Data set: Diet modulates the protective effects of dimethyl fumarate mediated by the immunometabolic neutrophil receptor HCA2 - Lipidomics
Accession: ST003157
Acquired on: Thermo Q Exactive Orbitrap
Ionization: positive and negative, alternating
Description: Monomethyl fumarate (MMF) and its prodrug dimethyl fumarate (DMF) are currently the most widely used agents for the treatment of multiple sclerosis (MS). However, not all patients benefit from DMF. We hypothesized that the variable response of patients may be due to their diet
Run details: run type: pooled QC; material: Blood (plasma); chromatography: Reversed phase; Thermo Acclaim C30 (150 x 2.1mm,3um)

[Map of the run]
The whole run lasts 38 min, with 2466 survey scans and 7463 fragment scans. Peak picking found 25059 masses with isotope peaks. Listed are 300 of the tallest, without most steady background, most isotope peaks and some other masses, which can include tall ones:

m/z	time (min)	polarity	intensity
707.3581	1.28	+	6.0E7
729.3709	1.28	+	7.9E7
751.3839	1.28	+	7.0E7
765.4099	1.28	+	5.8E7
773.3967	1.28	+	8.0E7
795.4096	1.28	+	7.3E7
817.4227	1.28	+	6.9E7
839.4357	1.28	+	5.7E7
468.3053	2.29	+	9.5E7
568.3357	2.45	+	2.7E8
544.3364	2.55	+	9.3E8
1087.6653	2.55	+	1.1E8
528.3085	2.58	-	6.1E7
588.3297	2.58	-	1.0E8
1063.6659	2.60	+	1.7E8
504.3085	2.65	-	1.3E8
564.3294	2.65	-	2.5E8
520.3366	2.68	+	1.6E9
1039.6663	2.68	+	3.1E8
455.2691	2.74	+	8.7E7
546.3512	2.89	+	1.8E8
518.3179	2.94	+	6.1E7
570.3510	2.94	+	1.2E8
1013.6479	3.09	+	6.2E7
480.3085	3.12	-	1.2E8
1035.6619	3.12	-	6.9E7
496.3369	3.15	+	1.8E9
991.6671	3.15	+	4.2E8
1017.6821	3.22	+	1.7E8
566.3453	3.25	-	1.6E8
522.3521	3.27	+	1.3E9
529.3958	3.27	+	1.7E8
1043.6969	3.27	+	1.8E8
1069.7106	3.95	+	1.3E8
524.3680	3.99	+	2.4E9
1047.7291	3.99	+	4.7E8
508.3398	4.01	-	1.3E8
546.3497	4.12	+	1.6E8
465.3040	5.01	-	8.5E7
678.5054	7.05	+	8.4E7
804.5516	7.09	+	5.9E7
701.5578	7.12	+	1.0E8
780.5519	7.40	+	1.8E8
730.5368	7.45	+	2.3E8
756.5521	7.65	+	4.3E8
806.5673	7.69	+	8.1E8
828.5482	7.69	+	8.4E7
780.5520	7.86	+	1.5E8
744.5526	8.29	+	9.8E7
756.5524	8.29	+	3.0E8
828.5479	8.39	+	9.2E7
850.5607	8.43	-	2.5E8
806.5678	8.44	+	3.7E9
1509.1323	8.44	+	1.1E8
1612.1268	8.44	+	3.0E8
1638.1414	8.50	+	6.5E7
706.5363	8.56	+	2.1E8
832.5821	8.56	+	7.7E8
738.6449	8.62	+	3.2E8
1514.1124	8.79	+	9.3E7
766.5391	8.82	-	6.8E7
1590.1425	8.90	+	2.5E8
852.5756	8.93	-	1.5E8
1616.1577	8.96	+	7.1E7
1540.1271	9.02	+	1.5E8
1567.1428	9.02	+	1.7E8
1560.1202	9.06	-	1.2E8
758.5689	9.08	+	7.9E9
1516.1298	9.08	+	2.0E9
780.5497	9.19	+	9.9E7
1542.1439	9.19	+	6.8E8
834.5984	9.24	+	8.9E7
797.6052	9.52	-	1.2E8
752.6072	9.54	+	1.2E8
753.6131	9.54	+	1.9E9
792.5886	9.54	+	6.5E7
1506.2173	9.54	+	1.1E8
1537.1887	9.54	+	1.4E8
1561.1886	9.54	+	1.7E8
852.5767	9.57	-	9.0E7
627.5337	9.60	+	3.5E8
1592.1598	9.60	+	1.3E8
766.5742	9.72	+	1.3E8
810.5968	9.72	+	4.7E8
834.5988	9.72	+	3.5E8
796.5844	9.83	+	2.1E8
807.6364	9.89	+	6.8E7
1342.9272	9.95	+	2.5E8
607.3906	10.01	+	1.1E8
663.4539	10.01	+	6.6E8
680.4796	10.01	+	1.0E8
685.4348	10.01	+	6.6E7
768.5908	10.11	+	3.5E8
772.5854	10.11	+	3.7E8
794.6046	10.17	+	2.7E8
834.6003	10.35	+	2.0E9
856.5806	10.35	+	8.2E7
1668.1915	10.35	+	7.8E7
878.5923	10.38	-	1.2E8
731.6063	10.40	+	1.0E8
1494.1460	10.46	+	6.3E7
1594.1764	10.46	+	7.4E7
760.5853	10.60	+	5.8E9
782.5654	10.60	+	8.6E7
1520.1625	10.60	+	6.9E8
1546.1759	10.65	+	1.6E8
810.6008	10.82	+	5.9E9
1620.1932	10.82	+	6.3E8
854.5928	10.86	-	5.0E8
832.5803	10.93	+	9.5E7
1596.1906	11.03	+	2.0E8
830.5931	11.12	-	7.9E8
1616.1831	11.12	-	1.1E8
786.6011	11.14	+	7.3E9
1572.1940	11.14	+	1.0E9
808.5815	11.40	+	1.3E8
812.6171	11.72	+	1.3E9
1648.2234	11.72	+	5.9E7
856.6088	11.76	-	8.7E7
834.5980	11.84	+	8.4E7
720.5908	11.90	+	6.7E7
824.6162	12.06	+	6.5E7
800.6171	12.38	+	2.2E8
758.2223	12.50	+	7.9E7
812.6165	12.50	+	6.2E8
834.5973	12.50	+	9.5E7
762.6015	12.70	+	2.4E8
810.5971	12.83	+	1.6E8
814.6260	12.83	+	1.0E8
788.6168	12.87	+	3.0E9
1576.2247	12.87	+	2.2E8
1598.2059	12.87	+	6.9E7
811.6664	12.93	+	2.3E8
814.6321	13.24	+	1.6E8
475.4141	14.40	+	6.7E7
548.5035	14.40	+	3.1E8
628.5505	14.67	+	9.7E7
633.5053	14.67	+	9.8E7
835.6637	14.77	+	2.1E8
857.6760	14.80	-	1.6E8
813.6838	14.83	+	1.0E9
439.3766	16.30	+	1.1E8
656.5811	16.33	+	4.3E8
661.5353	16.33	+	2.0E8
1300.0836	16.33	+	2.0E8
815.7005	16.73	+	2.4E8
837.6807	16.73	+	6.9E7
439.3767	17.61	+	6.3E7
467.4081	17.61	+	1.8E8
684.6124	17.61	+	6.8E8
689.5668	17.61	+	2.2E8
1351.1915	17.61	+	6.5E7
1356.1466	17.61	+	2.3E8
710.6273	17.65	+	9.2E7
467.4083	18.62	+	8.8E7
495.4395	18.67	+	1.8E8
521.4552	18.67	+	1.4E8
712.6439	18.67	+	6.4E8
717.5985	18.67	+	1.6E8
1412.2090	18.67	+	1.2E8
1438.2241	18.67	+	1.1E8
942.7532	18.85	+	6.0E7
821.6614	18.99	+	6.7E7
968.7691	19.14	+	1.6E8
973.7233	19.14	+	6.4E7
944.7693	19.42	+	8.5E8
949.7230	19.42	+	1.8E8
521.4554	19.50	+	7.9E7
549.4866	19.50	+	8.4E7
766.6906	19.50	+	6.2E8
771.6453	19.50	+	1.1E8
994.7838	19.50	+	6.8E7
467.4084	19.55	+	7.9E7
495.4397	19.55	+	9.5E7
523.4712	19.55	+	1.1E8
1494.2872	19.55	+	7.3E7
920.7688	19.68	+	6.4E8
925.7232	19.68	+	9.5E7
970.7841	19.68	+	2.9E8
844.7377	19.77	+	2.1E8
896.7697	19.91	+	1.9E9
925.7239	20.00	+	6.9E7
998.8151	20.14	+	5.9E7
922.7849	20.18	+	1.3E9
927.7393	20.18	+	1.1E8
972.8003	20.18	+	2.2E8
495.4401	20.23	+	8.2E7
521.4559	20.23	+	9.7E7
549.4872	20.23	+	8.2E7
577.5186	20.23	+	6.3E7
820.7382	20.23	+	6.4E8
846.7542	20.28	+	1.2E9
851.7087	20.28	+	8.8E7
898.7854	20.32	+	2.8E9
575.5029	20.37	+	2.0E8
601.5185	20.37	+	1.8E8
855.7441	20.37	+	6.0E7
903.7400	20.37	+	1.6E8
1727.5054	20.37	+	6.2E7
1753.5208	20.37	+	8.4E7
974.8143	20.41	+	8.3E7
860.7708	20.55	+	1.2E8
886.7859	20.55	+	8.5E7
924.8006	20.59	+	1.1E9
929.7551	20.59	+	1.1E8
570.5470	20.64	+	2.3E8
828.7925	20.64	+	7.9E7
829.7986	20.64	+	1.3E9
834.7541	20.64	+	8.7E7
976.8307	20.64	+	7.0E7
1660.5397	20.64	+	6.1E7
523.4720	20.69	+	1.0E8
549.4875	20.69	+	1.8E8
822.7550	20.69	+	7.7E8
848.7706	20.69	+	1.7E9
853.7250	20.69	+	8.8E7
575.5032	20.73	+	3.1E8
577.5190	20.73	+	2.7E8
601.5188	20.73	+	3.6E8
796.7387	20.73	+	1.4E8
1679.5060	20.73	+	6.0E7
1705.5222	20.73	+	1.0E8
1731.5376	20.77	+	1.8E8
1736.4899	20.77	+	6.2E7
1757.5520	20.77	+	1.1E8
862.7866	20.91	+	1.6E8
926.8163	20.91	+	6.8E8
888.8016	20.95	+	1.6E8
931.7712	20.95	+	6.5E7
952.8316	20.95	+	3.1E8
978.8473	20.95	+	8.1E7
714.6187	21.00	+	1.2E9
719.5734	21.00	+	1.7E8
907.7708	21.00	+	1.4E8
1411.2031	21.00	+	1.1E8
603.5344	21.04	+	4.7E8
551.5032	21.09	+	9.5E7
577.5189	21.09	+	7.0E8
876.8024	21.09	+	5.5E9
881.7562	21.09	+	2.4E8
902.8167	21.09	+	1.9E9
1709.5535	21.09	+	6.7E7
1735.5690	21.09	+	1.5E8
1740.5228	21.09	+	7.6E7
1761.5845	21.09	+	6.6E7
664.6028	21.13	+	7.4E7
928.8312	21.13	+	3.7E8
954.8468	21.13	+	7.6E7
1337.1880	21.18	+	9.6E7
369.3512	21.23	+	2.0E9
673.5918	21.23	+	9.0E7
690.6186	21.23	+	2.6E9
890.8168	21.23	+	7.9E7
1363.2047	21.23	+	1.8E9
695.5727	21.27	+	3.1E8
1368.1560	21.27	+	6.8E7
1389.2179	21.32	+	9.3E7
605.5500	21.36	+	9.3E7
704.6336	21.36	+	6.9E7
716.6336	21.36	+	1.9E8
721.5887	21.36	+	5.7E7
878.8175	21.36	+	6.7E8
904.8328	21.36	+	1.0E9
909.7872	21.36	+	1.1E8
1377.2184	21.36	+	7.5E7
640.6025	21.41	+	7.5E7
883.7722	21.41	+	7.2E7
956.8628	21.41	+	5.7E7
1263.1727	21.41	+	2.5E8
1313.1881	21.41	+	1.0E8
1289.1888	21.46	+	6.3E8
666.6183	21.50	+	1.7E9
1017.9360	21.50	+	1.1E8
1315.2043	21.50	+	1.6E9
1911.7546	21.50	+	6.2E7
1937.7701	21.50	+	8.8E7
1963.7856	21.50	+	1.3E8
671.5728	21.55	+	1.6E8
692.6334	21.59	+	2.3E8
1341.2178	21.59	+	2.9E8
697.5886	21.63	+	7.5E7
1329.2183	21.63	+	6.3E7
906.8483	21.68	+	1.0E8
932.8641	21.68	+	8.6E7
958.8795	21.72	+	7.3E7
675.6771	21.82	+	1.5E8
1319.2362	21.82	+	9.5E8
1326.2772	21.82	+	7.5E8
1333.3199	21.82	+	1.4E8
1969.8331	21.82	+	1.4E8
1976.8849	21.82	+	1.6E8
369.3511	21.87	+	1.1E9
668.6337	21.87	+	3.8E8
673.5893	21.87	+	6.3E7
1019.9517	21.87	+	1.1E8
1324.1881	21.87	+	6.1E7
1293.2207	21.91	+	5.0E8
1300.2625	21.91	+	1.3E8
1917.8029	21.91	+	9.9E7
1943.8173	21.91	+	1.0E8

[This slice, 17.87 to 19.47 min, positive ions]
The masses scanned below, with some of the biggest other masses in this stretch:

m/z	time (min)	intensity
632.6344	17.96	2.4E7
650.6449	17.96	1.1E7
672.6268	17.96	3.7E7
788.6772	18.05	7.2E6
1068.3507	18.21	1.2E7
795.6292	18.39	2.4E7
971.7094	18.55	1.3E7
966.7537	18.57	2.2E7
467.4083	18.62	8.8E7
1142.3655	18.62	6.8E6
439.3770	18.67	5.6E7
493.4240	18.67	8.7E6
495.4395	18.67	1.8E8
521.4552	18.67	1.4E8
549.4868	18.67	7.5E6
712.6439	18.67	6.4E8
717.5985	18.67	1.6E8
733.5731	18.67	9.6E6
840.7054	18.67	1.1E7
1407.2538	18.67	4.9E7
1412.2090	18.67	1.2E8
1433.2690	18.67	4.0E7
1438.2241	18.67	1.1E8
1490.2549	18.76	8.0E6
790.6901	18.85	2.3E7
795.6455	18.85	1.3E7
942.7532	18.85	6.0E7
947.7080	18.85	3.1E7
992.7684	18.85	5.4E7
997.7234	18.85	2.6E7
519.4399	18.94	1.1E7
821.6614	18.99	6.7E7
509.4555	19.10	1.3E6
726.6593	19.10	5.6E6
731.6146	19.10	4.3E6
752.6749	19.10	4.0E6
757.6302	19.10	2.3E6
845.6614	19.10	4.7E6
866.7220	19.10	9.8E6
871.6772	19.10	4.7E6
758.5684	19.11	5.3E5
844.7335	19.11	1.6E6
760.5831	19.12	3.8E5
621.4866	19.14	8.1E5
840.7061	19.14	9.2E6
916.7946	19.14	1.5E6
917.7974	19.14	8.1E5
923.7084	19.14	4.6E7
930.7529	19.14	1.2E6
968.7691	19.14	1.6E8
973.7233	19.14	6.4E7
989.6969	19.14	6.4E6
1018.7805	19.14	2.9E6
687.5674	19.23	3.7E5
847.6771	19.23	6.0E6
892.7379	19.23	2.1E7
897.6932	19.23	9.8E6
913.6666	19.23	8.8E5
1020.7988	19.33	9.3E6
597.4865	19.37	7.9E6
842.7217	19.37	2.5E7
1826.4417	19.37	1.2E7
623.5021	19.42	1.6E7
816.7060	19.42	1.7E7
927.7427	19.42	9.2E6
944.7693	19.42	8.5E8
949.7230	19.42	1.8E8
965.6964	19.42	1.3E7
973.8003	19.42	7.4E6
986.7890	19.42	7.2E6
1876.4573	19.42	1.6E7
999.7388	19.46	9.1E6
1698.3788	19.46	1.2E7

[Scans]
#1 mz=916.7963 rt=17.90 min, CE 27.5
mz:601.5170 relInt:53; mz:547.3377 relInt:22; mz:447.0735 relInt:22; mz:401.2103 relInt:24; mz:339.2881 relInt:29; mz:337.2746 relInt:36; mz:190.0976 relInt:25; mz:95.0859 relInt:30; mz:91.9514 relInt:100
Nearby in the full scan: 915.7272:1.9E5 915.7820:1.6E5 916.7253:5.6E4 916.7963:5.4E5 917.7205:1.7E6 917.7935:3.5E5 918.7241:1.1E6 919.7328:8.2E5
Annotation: Best ion formula, uncertain: C57H106NO7+. Another ion of the same compound would help confirm this.

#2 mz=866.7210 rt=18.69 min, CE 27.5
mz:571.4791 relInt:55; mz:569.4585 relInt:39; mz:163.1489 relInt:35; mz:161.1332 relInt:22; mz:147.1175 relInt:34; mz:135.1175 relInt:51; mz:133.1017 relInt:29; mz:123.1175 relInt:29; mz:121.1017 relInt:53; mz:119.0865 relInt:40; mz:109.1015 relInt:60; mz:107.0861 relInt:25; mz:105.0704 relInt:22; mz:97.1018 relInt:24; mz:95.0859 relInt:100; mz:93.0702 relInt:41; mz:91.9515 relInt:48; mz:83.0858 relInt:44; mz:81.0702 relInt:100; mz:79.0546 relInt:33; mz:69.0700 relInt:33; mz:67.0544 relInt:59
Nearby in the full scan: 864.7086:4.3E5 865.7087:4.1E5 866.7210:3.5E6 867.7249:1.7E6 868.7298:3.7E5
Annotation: The ion is C55H96NO6+. Class: Glycerolipids.
Peak formulas, by exact mass:
569.4585 C37H61O4+
163.1489 C12H19+
161.1332 C12H17+
147.1175 C11H15+
135.1175 C10H15+
133.1017 C10H13+
123.1175 C9H15+
121.1017 C9H13+
119.0865 C9H11+
109.1015 C8H13+
107.0861 C8H11+
105.0704 C8H9+
97.1018 C7H13+
95.0859 C7H11+
93.0702 C7H9+
83.0858 C6H11+
81.0702 C6H9+
79.0546 C6H7+
69.0700 C5H9+
67.0544 C5H7+

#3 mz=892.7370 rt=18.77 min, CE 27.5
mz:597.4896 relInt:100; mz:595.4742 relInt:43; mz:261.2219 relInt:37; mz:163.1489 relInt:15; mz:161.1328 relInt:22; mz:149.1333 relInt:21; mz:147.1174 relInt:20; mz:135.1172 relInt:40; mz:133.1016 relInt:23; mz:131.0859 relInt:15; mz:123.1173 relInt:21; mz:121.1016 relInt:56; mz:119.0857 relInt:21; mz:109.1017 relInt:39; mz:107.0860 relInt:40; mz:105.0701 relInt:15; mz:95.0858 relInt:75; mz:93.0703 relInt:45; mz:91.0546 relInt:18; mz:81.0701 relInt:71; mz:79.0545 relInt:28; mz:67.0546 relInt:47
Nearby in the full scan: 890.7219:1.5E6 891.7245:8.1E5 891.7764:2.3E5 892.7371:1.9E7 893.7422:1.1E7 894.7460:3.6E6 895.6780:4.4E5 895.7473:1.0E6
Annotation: [M+NH4]+ of TG 54:8, C57H94O6 (rule-based lipid annotation). Sum composition; the individual chains are not resolved.
Peak formulas, by exact mass:
597.4896 C39H65O4+
595.4742 C39H63O4+
261.2219 C18H29O+
163.1489 C12H19+
161.1328 C12H17+
149.1333 C11H17+
147.1174 C11H15+
135.1172 C10H15+
133.1016 C10H13+
131.0859 C10H11+
123.1173 C9H15+
121.1016 C9H13+
119.0857 C9H11+
109.1017 C8H13+
107.0860 C8H11+
105.0701 C8H9+
95.0858 C7H11+
93.0703 C7H9+
91.0546 C7H7+
81.0701 C6H9+
79.0545 C6H7+
67.0546 C5H7+

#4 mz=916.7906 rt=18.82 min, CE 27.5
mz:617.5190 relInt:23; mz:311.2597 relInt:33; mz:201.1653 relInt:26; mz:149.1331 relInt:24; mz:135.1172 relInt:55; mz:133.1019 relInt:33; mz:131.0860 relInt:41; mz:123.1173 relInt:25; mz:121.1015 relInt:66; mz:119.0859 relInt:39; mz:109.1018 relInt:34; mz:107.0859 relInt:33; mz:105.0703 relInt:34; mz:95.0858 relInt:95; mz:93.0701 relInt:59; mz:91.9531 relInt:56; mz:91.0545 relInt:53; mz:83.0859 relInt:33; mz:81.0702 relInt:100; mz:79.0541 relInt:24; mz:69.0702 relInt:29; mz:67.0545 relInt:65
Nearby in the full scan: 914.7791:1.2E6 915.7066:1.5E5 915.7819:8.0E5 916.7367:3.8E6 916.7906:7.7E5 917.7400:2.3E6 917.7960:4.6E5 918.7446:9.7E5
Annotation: Best ion formula, uncertain: C57H106NO7+. The spectrum may be mixed.
Peak formulas, by exact mass:
617.5190 C39H69O5+
311.2597 C19H35O3+
201.1653 C15H21+
149.1331 C11H17+
135.1172 C10H15+
133.1019 C10H13+
131.0860 C10H11+
123.1173 C9H15+
121.1015 C9H13+
119.0859 C9H11+
109.1018 C8H13+
107.0859 C8H11+
105.0703 C8H9+
95.0858 C7H11+
93.0701 C7H9+
91.0545 C7H7+
83.0859 C6H11+
81.0702 C6H9+
79.0541 C6H7+
69.0702 C5H9+
67.0545 C5H7+

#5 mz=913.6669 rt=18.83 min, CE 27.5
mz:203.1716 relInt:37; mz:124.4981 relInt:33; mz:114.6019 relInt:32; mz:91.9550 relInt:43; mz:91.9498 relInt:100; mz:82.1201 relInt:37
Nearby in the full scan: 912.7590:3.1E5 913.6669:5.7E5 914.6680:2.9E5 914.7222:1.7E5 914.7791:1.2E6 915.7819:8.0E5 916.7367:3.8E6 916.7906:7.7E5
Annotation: Appears at about the same time as scan 3, and the two masses fit one molecule, C57H94O6, as [M+NH4]+ there and [M+K]+ here. The ion is then C57H94KO6+.

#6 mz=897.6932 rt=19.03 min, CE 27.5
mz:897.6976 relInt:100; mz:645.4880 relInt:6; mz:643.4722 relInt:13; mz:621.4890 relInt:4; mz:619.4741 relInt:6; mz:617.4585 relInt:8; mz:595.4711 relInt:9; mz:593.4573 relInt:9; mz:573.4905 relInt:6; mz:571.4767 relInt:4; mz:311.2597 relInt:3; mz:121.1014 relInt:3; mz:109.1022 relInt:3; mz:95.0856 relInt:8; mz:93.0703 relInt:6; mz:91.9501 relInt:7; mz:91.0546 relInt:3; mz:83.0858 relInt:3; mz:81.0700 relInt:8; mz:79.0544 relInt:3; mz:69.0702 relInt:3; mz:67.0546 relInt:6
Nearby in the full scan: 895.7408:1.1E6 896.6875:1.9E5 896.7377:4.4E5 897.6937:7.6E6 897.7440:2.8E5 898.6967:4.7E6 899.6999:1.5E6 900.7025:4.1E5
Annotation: This mass peaks at the same time as that of scan 3, and together they fit one molecule, C57H94O6, as [M+NH4]+ there and [M+Na]+ here. So this ion is probably C57H94NaO6+.
Peak formulas, by exact mass:
897.6976 C57H94NaO6+ (precursor)
571.4767 C37H63O4+
311.2597 C19H35O3+
121.1014 C9H13+
109.1022 C8H13+
95.0856 C7H11+
93.0703 C7H9+
91.0546 C7H7+
83.0858 C6H11+
81.0700 C6H9+
79.0544 C6H7+
69.0702 C5H9+
67.0546 C5H7+

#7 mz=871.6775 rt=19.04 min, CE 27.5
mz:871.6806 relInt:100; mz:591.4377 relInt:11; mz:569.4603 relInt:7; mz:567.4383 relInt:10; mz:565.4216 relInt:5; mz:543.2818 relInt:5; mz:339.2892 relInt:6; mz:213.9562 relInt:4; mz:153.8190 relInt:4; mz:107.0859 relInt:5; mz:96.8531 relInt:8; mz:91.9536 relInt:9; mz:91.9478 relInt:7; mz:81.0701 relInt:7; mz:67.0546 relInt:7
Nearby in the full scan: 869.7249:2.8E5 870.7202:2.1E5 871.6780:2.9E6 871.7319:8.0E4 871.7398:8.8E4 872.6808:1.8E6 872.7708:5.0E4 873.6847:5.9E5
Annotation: Likely formula C55H92O6 ([M+Na]+, ion C55H92NaO6+). Class: Glycerolipids. A better scan would help confirm this.
Peak formulas, by exact mass:
871.6806 C55H92NaO6+ (precursor)
591.4377 C37H60NaO4+
569.4603 C37H61O4+
565.4216 C35H58NaO4+
107.0859 C8H11+
81.0701 C6H9+
67.0546 C5H7+

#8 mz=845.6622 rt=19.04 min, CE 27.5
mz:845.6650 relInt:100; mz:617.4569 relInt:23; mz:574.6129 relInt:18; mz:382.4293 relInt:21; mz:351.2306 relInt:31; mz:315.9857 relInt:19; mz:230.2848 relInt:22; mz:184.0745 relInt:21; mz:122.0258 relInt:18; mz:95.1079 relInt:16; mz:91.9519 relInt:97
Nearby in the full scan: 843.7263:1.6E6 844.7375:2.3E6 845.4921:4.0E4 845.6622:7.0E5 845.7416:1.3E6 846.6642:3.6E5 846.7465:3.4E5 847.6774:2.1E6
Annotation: Best ion formula, uncertain: C53H90NaO6+. Another ion of the same compound would help confirm this. The spectrum may be mixed.

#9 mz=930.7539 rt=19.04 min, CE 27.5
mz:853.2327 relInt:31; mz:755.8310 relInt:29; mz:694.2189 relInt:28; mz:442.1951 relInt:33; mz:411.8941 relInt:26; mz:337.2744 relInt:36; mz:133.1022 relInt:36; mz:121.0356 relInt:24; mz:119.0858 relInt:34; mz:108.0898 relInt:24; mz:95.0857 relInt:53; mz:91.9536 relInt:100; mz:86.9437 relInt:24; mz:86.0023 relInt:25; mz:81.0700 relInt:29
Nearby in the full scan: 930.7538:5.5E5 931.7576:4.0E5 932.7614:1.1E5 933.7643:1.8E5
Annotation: Best ion formula, uncertain: C60H100NO6+.

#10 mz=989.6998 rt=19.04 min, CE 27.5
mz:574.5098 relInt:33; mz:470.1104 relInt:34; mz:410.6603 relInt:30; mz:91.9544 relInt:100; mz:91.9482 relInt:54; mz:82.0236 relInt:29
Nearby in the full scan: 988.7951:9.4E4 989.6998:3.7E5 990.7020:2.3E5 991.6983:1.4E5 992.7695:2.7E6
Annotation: Best ion formula, uncertain: C63H98KO6+. Another ion of the same compound would help confirm this. Much of the strong signal is not assigned to this ion.

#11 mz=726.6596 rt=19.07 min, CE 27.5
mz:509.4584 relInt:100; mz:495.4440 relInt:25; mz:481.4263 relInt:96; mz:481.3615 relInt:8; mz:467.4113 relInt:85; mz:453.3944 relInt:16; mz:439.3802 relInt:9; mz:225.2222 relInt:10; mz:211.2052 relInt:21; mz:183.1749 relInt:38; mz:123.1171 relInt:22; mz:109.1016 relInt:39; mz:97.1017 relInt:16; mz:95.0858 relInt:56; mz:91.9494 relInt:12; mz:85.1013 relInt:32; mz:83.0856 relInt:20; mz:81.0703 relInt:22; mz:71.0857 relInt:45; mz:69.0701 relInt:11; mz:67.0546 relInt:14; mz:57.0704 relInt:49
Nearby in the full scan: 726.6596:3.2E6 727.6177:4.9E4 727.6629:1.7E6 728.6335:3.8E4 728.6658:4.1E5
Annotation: triacylglycerol; TG 41:0; C44H84O6; [M+NH4]+.
Peak formulas, by exact mass:
509.4584 C32H61O4+
495.4440 C31H59O4+
481.4263 C30H57O4+
467.4113 C29H55O4+
453.3944 C28H53O4+
439.3802 C27H51O4+
225.2222 C15H29O+
211.2052 C14H27O+
183.1749 C12H23O+
123.1171 C9H15+
109.1016 C8H13+
97.1017 C7H13+
95.0858 C7H11+
85.1013 C6H13+
83.0856 C6H11+
81.0703 C6H9+
71.0857 C5H11+
69.0701 C5H9+
67.0546 C5H7+
57.0704 C4H9+

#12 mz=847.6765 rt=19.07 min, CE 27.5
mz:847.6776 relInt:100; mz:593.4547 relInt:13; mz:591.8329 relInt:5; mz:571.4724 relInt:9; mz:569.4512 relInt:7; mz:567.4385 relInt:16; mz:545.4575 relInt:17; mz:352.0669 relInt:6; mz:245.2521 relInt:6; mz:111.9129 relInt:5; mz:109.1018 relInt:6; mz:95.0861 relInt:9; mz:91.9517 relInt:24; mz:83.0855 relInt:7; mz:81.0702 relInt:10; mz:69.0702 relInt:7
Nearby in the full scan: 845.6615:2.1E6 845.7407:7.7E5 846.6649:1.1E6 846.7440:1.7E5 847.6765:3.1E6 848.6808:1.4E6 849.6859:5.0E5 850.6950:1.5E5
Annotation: The ion is C53H92NaO6+. Class: Glycerolipids. A better scan would help confirm this.
Peak formulas, by exact mass:
847.6776 C53H92NaO6+ (precursor)
109.1018 C8H13+
95.0861 C7H11+
83.0855 C6H11+
81.0702 C6H9+
69.0702 C5H9+

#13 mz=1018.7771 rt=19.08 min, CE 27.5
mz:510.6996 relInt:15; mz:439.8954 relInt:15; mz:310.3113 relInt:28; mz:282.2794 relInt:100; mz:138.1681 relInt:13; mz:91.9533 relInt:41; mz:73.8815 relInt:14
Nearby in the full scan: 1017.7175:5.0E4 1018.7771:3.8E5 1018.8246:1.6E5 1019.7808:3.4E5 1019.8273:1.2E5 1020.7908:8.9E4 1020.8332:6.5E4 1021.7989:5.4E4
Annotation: Best ion formula, uncertain: C67H104NO6+. A better scan would help confirm this.
Peak formulas, by exact mass:
310.3113 C20H40NO+
282.2794 C18H36NO+

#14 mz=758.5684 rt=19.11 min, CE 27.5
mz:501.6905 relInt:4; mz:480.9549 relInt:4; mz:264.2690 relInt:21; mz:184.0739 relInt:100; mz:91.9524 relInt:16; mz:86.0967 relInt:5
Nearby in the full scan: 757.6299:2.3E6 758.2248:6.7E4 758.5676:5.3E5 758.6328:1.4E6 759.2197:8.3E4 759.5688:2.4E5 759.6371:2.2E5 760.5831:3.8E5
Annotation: Probably PC 34:2, C42H80NO8P, as [M+H]+. The spectrum may be mixed.
Peak formulas, by exact mass:
264.2690 C18H34N+
184.0739 C5H15NO4P+
86.0967 C5H12N+

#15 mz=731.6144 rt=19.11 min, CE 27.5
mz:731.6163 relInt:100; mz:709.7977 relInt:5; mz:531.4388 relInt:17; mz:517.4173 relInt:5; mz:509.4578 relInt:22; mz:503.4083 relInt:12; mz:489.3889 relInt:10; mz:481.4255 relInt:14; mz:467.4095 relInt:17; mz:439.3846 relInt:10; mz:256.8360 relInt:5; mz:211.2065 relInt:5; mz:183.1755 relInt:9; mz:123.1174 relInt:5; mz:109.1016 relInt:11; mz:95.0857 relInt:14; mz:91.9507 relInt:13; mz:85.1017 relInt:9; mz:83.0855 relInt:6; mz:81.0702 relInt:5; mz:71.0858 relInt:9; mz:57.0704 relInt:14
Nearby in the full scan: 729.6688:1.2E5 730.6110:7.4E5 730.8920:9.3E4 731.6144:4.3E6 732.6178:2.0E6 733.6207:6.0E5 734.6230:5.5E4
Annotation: Comes out with scan 11, and the two masses fit one molecule, C44H84O6, as [M+NH4]+ there and [M+Na]+ here. So this ion is probably C44H84NaO6+.
Peak formulas, by exact mass:
731.6163 C44H84NaO6+ (precursor)
531.4388 C32H60NaO4+
503.4083 C30H56NaO4+
211.2065 C14H27O+
183.1755 C12H23O+
123.1174 C9H15+
109.1016 C8H13+
95.0857 C7H11+
85.1017 C6H13+
83.0855 C6H11+
81.0702 C6H9+
71.0858 C5H11+
57.0704 C4H9+

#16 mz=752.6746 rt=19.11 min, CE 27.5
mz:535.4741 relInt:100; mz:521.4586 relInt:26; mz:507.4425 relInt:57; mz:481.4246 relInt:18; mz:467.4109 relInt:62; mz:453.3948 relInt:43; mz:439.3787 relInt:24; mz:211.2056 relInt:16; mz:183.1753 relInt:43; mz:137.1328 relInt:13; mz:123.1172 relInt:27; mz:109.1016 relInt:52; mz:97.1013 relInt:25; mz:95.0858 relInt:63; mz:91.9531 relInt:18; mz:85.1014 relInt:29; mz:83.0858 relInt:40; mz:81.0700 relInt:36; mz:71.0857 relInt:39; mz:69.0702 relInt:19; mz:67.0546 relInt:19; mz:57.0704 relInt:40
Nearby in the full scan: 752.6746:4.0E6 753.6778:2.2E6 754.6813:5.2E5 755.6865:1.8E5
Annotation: triacylglycerol; TG 43:1; C46H86O6; [M+NH4]+.
Peak formulas, by exact mass:
535.4741 C34H63O4+
521.4586 C33H61O4+
507.4425 C32H59O4+
481.4246 C30H57O4+
467.4109 C29H55O4+
453.3948 C28H53O4+
439.3787 C27H51O4+
211.2056 C14H27O+
183.1753 C12H23O+
137.1328 C10H17+
123.1172 C9H15+
109.1016 C8H13+
97.1013 C7H13+
95.0858 C7H11+
85.1014 C6H13+
83.0858 C6H11+
81.0700 C6H9+
71.0857 C5H11+
69.0702 C5H9+
67.0546 C5H7+
57.0704 C4H9+

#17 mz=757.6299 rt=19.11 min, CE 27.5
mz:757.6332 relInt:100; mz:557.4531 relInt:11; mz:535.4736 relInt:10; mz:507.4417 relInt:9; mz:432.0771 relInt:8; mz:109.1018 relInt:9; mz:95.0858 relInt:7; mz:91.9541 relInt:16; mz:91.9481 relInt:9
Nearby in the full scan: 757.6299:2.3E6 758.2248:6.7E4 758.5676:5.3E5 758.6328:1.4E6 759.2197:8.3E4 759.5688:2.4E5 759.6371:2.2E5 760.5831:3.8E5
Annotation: Appears at about the same time as scan 16, and the two masses fit one molecule, C46H86O6, as [M+NH4]+ there and [M+Na]+ here. So this ion is probably C46H86NaO6+.
Peak formulas, by exact mass:
757.6332 C46H86NaO6+ (precursor)
557.4531 C34H62NaO4+
109.1018 C8H13+
95.0858 C7H11+

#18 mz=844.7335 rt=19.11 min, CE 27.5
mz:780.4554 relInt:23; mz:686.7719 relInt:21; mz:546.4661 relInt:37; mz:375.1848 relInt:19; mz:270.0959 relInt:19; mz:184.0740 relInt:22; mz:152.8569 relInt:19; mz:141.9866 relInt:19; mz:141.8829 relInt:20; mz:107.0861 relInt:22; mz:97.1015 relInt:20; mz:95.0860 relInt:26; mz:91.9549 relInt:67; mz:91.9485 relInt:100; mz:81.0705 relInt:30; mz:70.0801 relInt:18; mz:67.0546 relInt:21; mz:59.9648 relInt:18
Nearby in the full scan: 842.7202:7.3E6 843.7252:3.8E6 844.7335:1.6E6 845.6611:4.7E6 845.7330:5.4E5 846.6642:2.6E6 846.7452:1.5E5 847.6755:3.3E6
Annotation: Fragments with one fitting formula: 107.0861 C8H11+, 97.1015 C7H13+, 95.0860 C7H11+, 81.0705 C6H9+, 67.0546 C5H7+.

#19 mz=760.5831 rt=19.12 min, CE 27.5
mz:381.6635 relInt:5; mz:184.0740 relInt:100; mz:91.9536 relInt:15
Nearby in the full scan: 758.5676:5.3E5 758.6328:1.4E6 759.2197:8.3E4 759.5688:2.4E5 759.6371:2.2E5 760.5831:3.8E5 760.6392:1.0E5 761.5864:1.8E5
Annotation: Likely formula C42H82NO8P ([M+H]+, ion C42H83NO8P+). Class: Glycerophospholipids.
Peak formulas, by exact mass:
184.0740 C5H15NO4P+

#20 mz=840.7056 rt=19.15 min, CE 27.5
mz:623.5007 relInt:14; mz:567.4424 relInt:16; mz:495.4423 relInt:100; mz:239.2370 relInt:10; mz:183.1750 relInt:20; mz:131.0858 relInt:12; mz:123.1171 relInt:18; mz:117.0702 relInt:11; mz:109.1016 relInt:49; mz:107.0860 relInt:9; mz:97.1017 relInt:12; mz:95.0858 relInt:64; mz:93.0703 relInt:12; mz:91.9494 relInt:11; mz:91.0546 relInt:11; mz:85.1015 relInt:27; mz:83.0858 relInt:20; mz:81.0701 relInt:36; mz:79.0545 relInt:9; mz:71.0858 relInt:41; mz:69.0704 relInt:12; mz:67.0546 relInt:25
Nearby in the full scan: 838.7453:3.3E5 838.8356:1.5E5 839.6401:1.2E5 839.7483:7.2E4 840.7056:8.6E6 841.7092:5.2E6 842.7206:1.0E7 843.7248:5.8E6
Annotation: triacylglycerol; TG 50:6; C53H90O6; [M+NH4]+.
Peak formulas, by exact mass:
623.5007 C41H67O4+
567.4424 C37H59O4+
495.4423 C31H59O4+
239.2370 C16H31O+
183.1750 C12H23O+
131.0858 C10H11+
123.1171 C9H15+
117.0702 C9H9+
109.1016 C8H13+
107.0860 C8H11+
97.1017 C7H13+
95.0858 C7H11+
93.0703 C7H9+
91.0546 C7H7+
85.1015 C6H13+
83.0858 C6H11+
81.0701 C6H9+
79.0545 C6H7+
71.0858 C5H11+
69.0704 C5H9+
67.0546 C5H7+

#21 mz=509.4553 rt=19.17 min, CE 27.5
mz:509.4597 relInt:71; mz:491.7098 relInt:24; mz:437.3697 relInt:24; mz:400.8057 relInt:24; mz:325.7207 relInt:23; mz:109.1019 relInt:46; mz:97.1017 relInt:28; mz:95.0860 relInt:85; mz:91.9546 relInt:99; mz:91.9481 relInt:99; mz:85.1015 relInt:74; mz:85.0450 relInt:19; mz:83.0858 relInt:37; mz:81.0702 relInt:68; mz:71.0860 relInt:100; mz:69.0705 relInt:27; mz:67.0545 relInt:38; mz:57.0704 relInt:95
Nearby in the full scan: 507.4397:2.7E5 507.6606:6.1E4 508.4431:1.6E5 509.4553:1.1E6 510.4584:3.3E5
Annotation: The ion is C32H61O4+. Class: Glycerolipids. May be an in-source fragment.
Peak formulas, by exact mass:
509.4597 C32H61O4+ (precursor)
109.1019 C8H13+
97.1017 C7H13+
95.0860 C7H11+
85.1015 C6H13+
83.0858 C6H11+
81.0702 C6H9+
71.0860 C5H11+
69.0705 C5H9+
67.0545 C5H7+
57.0704 C4H9+

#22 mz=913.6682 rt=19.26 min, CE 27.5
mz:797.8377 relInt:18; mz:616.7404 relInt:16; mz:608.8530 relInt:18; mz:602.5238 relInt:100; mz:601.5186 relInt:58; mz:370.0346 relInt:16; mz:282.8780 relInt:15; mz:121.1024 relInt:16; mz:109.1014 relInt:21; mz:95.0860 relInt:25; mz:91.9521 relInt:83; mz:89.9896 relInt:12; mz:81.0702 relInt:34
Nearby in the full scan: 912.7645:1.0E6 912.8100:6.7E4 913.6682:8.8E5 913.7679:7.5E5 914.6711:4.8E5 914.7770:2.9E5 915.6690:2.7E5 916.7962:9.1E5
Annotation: This mass peaks at the same time as that of scan 3, and the two masses fit one molecule, C57H94O6, as [M+NH4]+ there and [M+K]+ here. So this ion is probably C57H94KO6+.
Peak formulas, by exact mass:
602.5238 C41H71K+•
601.5186 C39H69O4+
121.1024 C9H13+
109.1014 C8H13+
95.0860 C7H11+
81.0702 C6H9+

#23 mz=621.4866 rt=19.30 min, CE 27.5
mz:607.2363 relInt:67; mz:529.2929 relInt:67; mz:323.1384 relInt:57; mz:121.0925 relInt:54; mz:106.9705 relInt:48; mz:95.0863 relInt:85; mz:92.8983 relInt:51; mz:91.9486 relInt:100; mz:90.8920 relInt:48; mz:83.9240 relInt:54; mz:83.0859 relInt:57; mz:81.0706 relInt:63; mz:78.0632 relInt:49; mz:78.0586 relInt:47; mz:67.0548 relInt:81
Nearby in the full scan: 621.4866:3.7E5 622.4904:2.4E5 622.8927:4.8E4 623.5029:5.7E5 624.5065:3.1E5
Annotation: Best ion formula, uncertain: C41H65O4+. A better scan would help confirm this. Much of the strong signal is not assigned to this ion.

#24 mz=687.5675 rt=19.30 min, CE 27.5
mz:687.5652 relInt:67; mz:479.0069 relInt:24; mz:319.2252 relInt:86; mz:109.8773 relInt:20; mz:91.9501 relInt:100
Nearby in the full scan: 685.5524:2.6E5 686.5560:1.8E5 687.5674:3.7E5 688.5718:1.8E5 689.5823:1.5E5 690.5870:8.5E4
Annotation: Best ion formula, uncertain: C45H76NaO3+. A better scan would help confirm this.

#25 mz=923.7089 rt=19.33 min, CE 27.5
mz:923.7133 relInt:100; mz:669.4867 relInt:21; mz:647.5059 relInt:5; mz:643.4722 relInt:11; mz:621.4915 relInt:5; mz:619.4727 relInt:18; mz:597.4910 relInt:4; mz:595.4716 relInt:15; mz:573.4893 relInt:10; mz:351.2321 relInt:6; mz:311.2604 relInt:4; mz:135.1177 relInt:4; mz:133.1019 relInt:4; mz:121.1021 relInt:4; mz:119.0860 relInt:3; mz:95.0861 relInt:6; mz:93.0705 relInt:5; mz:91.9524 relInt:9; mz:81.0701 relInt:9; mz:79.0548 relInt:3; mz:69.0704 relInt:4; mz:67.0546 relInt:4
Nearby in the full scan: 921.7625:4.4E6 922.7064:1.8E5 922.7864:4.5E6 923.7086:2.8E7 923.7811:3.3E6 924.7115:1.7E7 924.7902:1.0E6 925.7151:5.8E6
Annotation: Likely formula C59H96O6 ([M+Na]+, ion C59H96NaO6+). Class: Glycerolipids.
Peak formulas, by exact mass:
923.7133 C59H96NaO6+ (precursor)
311.2604 C19H35O3+
135.1177 C10H15+
133.1019 C10H13+
121.1021 C9H13+
119.0860 C9H11+
95.0861 C7H11+
93.0705 C7H9+
81.0701 C6H9+
79.0548 C6H7+
69.0704 C5H9+
67.0546 C5H7+

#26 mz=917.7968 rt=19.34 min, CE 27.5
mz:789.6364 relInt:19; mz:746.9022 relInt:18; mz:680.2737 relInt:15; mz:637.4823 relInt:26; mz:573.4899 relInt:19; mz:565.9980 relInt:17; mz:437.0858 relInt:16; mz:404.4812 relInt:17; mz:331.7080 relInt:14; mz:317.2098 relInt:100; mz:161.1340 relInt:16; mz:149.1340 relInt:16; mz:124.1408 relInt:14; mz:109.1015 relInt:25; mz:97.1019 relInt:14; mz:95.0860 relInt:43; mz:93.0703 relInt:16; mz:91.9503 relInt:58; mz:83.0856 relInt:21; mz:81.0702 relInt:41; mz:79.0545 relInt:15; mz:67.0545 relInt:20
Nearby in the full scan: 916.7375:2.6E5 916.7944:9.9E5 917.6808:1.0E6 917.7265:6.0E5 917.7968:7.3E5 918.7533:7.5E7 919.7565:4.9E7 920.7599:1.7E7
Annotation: Best ion formula, uncertain: C57H106NO7+. The spectrum may be mixed.

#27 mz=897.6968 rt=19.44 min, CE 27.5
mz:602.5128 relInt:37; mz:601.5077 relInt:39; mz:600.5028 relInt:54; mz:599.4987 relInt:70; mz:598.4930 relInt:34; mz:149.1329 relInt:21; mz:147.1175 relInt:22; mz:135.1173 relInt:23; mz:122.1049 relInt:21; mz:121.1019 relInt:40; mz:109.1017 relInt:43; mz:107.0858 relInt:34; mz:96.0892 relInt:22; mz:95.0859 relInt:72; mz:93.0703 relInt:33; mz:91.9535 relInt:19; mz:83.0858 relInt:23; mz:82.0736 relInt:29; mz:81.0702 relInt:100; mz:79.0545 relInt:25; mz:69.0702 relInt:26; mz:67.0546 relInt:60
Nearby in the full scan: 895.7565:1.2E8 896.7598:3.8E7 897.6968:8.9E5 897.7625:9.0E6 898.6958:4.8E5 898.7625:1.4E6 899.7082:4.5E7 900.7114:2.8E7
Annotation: This mass peaks at the same time as that of scan 3, and together they fit one molecule, C57H94O6, as [M+NH4]+ there and [M+Na]+ here. That would make the ion C57H94NaO6+.
Peak formulas, by exact mass:
599.4987 C37H68NaO4+
149.1329 C11H17+
147.1175 C11H15+
135.1173 C10H15+
121.1019 C9H13+
109.1017 C8H13+
107.0858 C8H11+
95.0859 C7H11+
93.0703 C7H9+
83.0858 C6H11+
81.0702 C6H9+
79.0545 C6H7+
69.0702 C5H9+
67.0546 C5H7+

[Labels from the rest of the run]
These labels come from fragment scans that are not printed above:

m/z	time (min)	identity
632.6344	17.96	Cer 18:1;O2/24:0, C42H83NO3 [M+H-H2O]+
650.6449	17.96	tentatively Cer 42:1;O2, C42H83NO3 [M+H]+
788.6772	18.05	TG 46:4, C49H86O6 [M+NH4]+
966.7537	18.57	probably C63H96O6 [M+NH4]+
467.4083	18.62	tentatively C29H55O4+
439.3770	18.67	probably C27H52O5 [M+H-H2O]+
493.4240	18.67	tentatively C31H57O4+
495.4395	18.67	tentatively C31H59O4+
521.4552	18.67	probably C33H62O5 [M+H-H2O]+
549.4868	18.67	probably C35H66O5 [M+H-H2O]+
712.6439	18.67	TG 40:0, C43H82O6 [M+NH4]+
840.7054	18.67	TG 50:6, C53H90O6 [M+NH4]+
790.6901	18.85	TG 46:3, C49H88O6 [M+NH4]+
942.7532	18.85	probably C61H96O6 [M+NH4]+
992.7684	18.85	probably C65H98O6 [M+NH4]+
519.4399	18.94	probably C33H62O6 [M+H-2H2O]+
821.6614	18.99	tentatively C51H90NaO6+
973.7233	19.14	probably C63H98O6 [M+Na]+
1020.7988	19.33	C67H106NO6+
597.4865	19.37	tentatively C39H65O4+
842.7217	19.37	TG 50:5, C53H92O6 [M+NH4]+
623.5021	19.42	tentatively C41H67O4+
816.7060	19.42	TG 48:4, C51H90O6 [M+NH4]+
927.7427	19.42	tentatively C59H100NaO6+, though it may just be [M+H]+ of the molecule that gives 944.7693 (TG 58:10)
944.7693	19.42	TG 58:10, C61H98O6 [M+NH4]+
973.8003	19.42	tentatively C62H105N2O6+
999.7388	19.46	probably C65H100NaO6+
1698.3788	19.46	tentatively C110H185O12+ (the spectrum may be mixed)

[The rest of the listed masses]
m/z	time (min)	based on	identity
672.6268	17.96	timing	probably [M+Na]+ of the molecule that gives 650.6449 (tentatively Cer 42:1;O2)
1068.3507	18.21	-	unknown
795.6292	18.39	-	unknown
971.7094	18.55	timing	probably [M+Na]+ of the molecule that gives 966.7537 (C63H96O6)
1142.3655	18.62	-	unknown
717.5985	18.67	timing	probably [M+Na]+ of the molecule that gives 712.6439 (TG 40:0)
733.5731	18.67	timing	probably [M+K]+ of the molecule that gives 712.6439 (TG 40:0)
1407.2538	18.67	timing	probably [2M+NH4]+ of the molecule that gives 712.6439 (TG 40:0)
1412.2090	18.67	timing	probably [2M+Na]+ of the molecule that gives 712.6439 (TG 40:0)
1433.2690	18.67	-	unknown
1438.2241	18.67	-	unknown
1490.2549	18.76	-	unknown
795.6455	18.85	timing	probably [M+Na]+ of the molecule that gives 790.6901 (TG 46:3)
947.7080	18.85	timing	probably [M+Na]+ of the molecule that gives 942.7532 (C61H96O6)
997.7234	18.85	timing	probably [M+Na]+ of the molecule that gives 992.7684 (C65H98O6)
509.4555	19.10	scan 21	C32H61O4+
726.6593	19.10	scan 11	TG 41:0, C44H84O6 [M+NH4]+
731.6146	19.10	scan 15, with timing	probably [M+Na]+ of the molecule that gives 726.6593 (TG 41:0)
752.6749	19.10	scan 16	TG 43:1, C46H86O6 [M+NH4]+
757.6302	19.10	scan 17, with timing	probably [M+Na]+ of the molecule that gives 752.6749 (TG 43:1)
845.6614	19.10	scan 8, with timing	probably [M+Na]+ of the molecule that gives 840.7061 (TG 50:6)
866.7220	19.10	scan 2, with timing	probably [M+NH4]+ of the molecule that gives 871.6772 (C55H92O6)
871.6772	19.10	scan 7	probably C55H92O6 [M+Na]+
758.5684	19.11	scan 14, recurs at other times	likely PC 34:2, C42H80NO8P [M+H]+ (the spectrum may be mixed) (perhaps background, or a peak's tail)
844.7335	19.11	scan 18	unknown
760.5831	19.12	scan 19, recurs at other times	probably C42H82NO8P [M+H]+ (perhaps background, or a peak's tail)
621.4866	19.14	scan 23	tentatively C41H65O4+ (the spectrum may be mixed)
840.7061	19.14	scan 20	TG 50:6, C53H90O6 [M+NH4]+
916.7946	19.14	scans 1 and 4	tentatively C57H106NO7+
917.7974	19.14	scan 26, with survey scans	probably an isotope peak of 916.7946
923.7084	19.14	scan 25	probably C59H96O6 [M+Na]+
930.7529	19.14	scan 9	tentatively C60H100NO6+
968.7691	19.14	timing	probably [M+NH4]+ of the molecule that gives 973.7233 (C63H98O6)
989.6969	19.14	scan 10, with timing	probably [M+K]+ of the molecule that gives 973.7233 (C63H98O6)
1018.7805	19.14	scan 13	tentatively C67H104NO6+
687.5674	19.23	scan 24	tentatively C45H76NaO3+
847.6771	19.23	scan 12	probably C53H92NaO6+
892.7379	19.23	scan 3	TG 54:8, C57H94O6 [M+NH4]+
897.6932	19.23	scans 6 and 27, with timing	probably [M+Na]+ of the molecule that gives 892.7379 (TG 54:8)
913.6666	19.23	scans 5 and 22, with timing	probably [M+K]+ of the molecule that gives 892.7379 (TG 54:8)
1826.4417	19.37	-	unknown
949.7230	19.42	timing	probably [M+Na]+ of the molecule that gives 944.7693 (TG 58:10)
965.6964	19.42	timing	probably [M+K]+ of the molecule that gives 944.7693 (TG 58:10)
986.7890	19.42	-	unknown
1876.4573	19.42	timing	probably [2M+Na]+ of the molecule that gives 944.7693 (TG 58:10)

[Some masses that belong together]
- At 17.96 min, 2 masses probably come from one molecule, tentatively Cer 42:1;O2 (C42H83NO3): 650.6449 [M+H]+ and 672.6268 [M+Na]+.
- At 18.57 min, 2 masses probably come from one molecule, C63H96O6: 966.7537 [M+NH4]+ and 971.7094 [M+Na]+.
- At 18.67 min, 5 masses probably come from one molecule, TG 40:0 (C43H82O6): 712.6439 [M+NH4]+, 717.5985 [M+Na]+, 733.5731 [M+K]+, 1412.2090 [2M+Na]+ and 1407.2538 [2M+NH4]+.
- At 18.85 min, 2 masses probably come from one molecule, TG 46:3 (C49H88O6): 790.6901 [M+NH4]+ and 795.6455 [M+Na]+.
- At 18.85 min, 2 masses probably come from one molecule, C61H96O6: 942.7532 [M+NH4]+ and 947.7080 [M+Na]+.
- At 18.85 min, 2 masses probably come from one molecule, C65H98O6: 992.7684 [M+NH4]+ and 997.7234 [M+Na]+.
- At 19.10 min, 2 masses probably come from one molecule, TG 41:0 (C44H84O6): 726.6593 [M+NH4]+ and 731.6146 [M+Na]+.
- At 19.10 min, 2 masses probably come from one molecule, TG 43:1 (C46H86O6): 752.6749 [M+NH4]+ and 757.6302 [M+Na]+.
- At 19.10 min, 2 masses probably come from one molecule, C55H92O6: 871.6772 [M+Na]+ and 866.7220 [M+NH4]+.
- At 19.14 min, 2 masses probably come from one molecule, TG 50:6 (C53H90O6): 840.7061 [M+NH4]+ and 845.6614 [M+Na]+.
- At 19.14 min, 3 masses probably come from one molecule, C63H98O6: 973.7233 [M+Na]+, 968.7691 [M+NH4]+ and 989.6969 [M+K]+.
- At 19.23 min, 3 masses probably come from one molecule, TG 54:8 (C57H94O6): 892.7379 [M+NH4]+, 897.6932 [M+Na]+ and 913.6666 [M+K]+.
- At 19.42 min, 4 masses probably come from one molecule, TG 58:10 (C61H98O6): 944.7693 [M+NH4]+, 949.7230 [M+Na]+, 965.6964 [M+K]+ and 1876.4573 [2M+Na]+.